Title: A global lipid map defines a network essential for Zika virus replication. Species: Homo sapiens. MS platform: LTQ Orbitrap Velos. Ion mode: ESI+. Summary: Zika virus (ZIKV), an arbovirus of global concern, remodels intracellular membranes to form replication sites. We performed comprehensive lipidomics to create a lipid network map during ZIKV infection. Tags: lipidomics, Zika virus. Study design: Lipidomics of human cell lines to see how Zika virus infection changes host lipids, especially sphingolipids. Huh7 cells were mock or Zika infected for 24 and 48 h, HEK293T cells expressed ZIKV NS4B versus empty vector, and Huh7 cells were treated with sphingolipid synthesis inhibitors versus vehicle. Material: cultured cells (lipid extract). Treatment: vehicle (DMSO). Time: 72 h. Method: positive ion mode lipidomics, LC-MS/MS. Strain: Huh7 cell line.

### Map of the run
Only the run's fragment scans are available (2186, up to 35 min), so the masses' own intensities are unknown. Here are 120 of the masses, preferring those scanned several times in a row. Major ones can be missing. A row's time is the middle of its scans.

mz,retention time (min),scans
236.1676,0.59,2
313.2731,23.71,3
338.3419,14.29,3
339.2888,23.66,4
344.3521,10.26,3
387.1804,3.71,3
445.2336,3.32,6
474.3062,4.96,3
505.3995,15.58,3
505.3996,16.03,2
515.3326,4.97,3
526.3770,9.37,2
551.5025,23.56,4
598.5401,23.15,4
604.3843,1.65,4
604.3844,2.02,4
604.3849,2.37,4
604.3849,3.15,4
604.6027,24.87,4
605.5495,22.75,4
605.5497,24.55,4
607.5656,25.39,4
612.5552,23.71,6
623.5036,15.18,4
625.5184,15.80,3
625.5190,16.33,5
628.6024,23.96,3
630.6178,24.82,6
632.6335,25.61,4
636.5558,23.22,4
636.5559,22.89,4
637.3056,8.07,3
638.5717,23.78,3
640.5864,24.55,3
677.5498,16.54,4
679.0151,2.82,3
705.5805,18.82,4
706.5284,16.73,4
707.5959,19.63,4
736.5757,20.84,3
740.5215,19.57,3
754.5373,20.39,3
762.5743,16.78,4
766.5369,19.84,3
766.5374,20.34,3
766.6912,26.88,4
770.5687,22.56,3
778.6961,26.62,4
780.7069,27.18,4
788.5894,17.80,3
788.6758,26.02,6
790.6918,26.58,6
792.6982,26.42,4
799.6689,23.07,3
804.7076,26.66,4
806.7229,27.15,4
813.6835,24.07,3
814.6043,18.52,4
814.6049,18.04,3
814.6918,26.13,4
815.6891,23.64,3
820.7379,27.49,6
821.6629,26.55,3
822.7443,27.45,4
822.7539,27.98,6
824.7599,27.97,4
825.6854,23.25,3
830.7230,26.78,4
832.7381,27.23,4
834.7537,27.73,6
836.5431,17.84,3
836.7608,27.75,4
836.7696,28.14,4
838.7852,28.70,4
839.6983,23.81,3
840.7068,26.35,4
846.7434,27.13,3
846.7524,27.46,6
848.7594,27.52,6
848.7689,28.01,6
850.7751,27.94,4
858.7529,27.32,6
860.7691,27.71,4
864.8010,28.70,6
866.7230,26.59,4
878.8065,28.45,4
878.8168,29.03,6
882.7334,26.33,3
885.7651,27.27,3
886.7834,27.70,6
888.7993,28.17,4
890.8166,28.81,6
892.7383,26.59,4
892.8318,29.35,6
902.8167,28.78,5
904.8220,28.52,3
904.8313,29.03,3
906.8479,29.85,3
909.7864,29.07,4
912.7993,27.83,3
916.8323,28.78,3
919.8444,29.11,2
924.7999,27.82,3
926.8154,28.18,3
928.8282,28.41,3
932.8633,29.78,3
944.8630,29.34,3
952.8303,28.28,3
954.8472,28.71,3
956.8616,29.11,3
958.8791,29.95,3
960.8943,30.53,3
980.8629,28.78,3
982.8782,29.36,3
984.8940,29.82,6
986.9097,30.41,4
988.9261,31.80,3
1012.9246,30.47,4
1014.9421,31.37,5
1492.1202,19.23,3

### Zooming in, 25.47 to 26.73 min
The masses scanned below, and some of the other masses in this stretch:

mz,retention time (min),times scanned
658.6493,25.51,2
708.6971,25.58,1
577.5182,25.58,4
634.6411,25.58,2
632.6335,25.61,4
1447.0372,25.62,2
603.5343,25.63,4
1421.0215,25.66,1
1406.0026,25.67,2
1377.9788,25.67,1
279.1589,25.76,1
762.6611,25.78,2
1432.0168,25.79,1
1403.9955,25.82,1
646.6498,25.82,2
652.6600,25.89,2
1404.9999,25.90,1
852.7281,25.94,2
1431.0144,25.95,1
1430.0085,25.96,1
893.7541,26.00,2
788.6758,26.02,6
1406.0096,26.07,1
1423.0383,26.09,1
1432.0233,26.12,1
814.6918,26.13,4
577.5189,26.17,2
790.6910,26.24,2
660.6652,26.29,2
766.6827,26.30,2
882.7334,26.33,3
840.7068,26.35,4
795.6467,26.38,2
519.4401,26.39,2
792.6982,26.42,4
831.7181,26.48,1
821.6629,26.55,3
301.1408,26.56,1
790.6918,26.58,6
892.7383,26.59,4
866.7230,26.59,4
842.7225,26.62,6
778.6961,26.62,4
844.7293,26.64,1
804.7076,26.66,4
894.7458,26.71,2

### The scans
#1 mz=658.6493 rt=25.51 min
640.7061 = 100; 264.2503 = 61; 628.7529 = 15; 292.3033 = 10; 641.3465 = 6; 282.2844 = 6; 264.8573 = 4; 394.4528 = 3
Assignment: Composition C44H84NO2+; not identified further. This scan alone may not settle the call. Some main peaks are unassigned, so the spectrum may be mixed.

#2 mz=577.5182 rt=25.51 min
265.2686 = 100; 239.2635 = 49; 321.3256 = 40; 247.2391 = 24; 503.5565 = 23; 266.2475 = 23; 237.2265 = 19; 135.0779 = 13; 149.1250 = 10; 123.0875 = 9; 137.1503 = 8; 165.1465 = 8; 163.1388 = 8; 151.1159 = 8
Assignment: Composition C37H69O4+; not identified further. This scan alone may not settle the call. Some main peaks are unassigned, so the spectrum may be mixed.

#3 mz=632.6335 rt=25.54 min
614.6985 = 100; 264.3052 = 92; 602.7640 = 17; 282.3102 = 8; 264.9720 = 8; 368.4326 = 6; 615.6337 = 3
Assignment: Composition C42H82NO2+; not identified further. This scan alone may not settle the call. Some main peaks are unassigned, so the spectrum may be mixed.

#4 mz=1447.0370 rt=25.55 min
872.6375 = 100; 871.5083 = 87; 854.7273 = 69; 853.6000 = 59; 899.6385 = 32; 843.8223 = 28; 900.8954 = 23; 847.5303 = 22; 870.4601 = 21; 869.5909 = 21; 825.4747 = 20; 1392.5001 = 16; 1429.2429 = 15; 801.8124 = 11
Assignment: Ion formula probably C79H150NO17P2+. Some main peaks are unassigned, so the spectrum may be mixed.

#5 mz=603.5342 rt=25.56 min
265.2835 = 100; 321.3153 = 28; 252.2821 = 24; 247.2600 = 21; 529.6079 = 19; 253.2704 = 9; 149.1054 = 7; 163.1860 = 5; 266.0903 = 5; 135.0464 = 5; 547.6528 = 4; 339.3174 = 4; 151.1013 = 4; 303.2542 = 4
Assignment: Ion formula probably C39H71O4+. Some main peaks are unassigned, so the spectrum may be mixed.

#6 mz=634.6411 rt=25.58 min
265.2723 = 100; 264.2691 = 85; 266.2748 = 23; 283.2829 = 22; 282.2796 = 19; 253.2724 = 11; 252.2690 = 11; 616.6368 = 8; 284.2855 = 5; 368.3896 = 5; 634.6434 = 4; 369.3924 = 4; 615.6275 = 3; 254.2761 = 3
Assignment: Ion formula probably C42H82NO2+. What was isolated is the M+2 isotope of that ion.

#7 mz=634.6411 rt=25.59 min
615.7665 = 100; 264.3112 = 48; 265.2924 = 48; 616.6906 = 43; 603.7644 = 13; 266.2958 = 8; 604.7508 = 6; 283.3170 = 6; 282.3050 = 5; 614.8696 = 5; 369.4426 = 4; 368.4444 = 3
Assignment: Ion formula probably C42H82NO2+. What was isolated is the M+2 isotope of that ion.

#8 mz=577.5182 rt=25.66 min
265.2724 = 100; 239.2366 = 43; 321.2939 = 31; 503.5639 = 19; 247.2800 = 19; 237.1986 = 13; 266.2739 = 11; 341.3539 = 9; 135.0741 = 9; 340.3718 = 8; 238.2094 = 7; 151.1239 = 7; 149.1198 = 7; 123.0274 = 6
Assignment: Composition C37H69O4+; not identified further. This scan alone may not settle the call. Some main peaks are unassigned, so the spectrum may be mixed.

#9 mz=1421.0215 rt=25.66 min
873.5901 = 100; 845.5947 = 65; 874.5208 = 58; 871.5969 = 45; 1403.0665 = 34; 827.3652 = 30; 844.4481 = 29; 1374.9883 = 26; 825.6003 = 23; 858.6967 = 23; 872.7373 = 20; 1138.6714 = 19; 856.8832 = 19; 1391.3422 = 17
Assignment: Ion formula probably C77H148NO17P2+. Some main peaks are unassigned, so the spectrum may be mixed.

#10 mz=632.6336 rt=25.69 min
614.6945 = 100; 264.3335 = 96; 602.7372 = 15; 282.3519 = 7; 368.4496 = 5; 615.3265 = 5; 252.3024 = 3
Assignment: Composition C42H82NO2+; not identified further. This scan alone may not settle the call. Some main peaks are unassigned, so the spectrum may be mixed.

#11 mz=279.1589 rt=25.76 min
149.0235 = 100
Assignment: C16H23O4+; most likely C16H22O4 as [M+H]+. No structure assigned. (p = 0.78). Class: Benzene and substituted derivatives.
Structure candidates for C16H22O4 [M+H]+, most likely first: 29% Diisobutyl phthalate, CC(C)COC(=O)c1ccccc1C(=O)OCC(C)C; 8% Dibutyl phthalate, CCCCOC(=O)c1ccccc1C(=O)OCCCC; 7% Octyl hydrogen phthalate, CCCCCCCCOC(=O)c1ccccc1C(=O)O; 56% not listed

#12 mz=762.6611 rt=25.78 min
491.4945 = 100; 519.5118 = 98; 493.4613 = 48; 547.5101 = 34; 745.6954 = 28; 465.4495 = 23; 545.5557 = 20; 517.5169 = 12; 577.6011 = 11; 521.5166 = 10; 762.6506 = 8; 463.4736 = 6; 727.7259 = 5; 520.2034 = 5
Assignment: Composition C47H88NO6+; not identified further. (p = 0.98) Class: Glycerolipids. This scan alone may not settle the call.

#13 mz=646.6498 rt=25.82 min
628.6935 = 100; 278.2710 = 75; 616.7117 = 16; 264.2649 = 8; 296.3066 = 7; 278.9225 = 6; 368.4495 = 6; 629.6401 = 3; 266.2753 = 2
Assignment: Composition C43H84NO2+; not identified further. This scan alone may not settle the call. Some main peaks are unassigned, so the spectrum may be mixed.

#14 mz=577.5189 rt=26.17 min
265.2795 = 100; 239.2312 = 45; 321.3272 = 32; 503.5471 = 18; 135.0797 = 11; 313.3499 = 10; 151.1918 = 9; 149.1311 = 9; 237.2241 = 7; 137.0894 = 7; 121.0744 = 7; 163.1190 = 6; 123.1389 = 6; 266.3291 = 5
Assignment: Ion formula probably C37H69O4+. Some main peaks are unassigned, so the spectrum may be mixed.

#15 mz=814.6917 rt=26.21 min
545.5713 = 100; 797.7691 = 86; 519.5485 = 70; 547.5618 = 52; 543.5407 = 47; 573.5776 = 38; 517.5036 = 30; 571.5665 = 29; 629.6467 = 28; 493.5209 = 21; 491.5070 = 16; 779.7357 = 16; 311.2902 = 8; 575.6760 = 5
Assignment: Ion formula probably C51H92NO6+.

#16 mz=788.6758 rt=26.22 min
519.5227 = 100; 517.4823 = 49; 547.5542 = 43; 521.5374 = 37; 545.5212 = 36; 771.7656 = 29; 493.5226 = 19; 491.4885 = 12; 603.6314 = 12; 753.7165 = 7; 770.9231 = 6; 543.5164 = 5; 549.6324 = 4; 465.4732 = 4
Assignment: Ion formula probably C49H90NO6+.

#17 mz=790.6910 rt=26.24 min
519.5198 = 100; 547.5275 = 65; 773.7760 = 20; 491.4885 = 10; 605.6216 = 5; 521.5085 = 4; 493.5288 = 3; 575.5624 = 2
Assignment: Composition C49H92NO6+; not identified further. This scan alone may not settle the call.

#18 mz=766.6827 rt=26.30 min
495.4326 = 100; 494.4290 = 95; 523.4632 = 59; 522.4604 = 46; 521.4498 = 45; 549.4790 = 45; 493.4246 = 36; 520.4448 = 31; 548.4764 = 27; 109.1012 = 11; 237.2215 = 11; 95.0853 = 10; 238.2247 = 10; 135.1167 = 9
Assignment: Fragments with one fitting formula: 135.1167 C10H15+, 109.1012 C8H13+, 95.0853 C7H11+. No formula scored well. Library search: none.

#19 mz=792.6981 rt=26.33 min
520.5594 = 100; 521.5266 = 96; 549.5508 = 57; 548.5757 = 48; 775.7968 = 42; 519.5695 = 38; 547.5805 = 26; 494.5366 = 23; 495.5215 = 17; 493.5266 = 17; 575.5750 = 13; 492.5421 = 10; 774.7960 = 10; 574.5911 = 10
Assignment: Ion formula probably C49H92NO6+. What was isolated is the M+2 isotope of that ion. (p = 0.64)

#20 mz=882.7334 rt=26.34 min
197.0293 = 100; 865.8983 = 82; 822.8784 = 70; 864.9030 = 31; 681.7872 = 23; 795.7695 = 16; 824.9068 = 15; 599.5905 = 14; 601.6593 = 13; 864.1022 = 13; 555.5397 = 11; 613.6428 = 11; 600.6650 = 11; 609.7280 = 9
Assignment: Composition C59H96NO4+; not identified further. This scan alone may not settle the call.

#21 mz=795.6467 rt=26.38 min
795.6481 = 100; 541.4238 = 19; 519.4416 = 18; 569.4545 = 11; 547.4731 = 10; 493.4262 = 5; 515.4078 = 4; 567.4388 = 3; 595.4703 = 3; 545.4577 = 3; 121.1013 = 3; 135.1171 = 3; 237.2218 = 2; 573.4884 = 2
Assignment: C49H88NaO6+; most likely C49H88O6 as [M+Na]+. No structure assigned. (p = 0.92) Class: Glycerolipids.

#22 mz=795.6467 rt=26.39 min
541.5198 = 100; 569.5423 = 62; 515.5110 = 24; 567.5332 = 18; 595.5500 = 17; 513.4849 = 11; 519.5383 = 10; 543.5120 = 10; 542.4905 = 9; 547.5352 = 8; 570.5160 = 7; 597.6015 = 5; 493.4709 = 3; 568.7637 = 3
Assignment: C49H88NaO6+; most likely C49H88O6 as [M+Na]+. No structure assigned. (p = 0.86) Class: Glycerolipids. This scan alone may not settle the call.

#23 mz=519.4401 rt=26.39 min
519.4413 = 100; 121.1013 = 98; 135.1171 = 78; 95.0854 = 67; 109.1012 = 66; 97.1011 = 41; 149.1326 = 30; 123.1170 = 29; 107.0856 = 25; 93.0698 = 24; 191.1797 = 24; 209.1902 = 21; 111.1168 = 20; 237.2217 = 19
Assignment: Composition C33H59O4+; not identified further. (p = 0.96) Class: Glycerolipids.

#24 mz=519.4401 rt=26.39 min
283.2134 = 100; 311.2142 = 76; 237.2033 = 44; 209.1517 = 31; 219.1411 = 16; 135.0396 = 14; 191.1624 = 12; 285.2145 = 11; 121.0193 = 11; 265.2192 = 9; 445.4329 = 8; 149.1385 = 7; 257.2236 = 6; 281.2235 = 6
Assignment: Composition C33H59O4+; not identified further. This scan alone may not settle the call. Some main peaks are unassigned, so the spectrum may be mixed.

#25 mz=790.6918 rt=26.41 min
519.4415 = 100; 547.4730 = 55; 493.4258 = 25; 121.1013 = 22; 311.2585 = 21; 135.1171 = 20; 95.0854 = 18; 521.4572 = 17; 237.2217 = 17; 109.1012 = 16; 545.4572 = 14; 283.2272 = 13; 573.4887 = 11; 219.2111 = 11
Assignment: Level 3: TG 46:3 | C49H88O6 | [M+NH4]+.

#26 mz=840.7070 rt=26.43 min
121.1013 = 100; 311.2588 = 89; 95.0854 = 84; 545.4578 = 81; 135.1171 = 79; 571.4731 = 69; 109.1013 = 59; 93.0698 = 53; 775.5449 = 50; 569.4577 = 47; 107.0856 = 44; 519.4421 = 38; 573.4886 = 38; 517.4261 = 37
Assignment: [M+NH4]+ of TG 50:6, C53H90O6 (rule-based lipid annotation).

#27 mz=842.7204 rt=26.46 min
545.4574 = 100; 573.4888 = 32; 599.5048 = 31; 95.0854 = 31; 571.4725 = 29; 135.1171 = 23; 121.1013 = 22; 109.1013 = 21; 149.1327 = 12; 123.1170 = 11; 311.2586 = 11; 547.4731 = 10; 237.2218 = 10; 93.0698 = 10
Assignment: triacylglycerol; TG 50:5; C53H92O6; [M+NH4]+.

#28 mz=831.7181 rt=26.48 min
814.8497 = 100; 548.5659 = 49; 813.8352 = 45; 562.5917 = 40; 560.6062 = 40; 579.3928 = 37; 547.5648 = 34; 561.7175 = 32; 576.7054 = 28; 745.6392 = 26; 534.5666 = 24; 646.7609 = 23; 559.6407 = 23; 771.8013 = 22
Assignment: Ion formula probably C51H95N2O6+. Another ion of the same compound would help confirm this.

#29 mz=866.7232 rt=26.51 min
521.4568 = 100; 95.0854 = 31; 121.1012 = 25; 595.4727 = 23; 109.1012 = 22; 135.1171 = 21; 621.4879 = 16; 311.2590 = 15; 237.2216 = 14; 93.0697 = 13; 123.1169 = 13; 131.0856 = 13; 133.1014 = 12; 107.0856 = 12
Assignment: [M+NH4]+ of TG 52:7, C55H92O6 (rule-based lipid annotation).

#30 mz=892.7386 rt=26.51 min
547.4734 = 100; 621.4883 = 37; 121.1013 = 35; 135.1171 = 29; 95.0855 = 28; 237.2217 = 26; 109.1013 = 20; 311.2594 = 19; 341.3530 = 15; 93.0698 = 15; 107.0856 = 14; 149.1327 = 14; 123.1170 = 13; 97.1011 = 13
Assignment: Level 3: TG 54:8 | C57H94O6 | [M+NH4]+.

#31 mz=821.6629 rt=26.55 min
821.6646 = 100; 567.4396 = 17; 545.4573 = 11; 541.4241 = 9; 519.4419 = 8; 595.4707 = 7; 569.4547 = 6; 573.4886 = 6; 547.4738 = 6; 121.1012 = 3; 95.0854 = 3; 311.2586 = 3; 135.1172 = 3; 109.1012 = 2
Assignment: C51H90NaO6+; most likely C51H90O6 as [M+Na]+. No structure assigned. (p = 0.89) Class: Glycerolipids.

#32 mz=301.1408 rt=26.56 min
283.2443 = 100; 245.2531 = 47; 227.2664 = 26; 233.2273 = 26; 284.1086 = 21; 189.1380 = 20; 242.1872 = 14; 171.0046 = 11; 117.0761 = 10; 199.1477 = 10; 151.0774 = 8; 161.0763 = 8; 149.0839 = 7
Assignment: Ion formula probably C16H22NaO4+. This scan alone may not settle the call. Some main peaks are unassigned, so the spectrum may be mixed.

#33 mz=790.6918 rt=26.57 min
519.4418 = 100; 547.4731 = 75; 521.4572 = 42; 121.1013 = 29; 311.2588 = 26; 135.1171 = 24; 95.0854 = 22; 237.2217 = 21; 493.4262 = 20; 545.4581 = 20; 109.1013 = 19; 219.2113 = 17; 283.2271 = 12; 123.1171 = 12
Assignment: Level 3: TG 46:3 | C49H88O6 | [M+NH4]+.

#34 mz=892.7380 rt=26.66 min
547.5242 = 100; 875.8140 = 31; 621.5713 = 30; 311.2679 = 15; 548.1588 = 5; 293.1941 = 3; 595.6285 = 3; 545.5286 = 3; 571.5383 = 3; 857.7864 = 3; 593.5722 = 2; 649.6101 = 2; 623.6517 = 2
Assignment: Composition C57H98NO6+; not identified further. (p = 0.98) Class: Glycerolipids. This scan alone may not settle the call.

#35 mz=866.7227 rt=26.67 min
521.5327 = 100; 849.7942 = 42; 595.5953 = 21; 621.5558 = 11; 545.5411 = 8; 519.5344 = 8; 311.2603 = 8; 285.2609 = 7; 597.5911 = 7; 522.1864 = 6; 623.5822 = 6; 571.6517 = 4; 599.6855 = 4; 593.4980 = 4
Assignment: Ion formula probably C55H96NO6+.

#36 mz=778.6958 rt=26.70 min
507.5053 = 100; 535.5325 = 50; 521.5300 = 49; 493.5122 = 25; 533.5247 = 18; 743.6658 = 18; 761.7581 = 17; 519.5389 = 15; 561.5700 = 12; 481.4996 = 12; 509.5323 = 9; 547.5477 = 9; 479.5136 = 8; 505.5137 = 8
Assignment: Composition C48H92NO6+; not identified further. This scan alone may not settle the call.

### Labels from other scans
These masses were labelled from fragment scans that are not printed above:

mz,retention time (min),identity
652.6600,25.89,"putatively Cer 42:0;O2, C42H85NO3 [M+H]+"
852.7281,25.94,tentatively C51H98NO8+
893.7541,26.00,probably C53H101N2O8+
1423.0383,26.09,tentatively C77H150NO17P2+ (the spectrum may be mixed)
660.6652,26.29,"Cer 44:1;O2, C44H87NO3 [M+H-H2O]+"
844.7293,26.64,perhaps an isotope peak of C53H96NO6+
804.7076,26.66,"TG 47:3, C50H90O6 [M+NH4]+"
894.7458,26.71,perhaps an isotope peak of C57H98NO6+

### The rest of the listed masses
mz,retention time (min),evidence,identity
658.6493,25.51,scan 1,probably C44H84NO2+ (the spectrum may be mixed)
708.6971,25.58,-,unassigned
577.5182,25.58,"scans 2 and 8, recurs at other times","probably C37H69O4+ (the spectrum may be mixed) (perhaps background, or a peak's tail)"
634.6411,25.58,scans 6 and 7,perhaps an isotope peak of C42H82NO2+
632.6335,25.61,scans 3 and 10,probably C42H82NO2+ (the spectrum may be mixed)
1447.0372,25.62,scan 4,tentatively C79H150NO17P2+ (the spectrum may be mixed)
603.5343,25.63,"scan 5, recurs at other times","tentatively C39H71O4+ (the spectrum may be mixed) (perhaps background, or a peak's tail)"
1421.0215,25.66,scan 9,tentatively C77H148NO17P2+ (the spectrum may be mixed)
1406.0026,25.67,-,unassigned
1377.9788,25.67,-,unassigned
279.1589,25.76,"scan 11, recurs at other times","probably C16H22O4 [M+H]+ (perhaps background, or a peak's tail)"
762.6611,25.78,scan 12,probably C47H88NO6+
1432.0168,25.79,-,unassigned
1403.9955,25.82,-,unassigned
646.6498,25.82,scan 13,probably C43H84NO2+ (the spectrum may be mixed)
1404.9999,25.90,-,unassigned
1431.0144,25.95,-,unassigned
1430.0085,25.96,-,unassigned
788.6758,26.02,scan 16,tentatively C49H90NO6+
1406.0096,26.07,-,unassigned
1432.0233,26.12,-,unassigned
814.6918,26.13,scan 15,tentatively C51H92NO6+
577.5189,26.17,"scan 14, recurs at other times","tentatively C37H69O4+ (the spectrum may be mixed) (perhaps background, or a peak's tail)"
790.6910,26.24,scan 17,probably C49H92NO6+
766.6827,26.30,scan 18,unassigned
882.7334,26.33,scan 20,probably C59H96NO4+
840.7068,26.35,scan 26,"TG 50:6, C53H90O6 [M+NH4]+"
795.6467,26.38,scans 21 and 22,probably C49H88O6 [M+Na]+
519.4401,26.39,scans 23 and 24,C33H59O4+
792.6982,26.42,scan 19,perhaps an isotope peak of C49H92NO6+
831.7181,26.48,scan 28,tentatively C51H95N2O6+
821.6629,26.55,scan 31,probably C51H90O6 [M+Na]+
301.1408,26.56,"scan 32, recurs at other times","tentatively C16H22NaO4+ (the spectrum may be mixed) (perhaps background, or a peak's tail)"
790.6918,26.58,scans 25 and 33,"TG 46:3, C49H88O6 [M+NH4]+"
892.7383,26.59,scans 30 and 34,"TG 54:8, C57H94O6 [M+NH4]+"
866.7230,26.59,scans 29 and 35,"TG 52:7, C55H92O6 [M+NH4]+"
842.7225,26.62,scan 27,"TG 50:5, C53H92O6 [M+NH4]+"
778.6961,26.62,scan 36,probably C48H92NO6+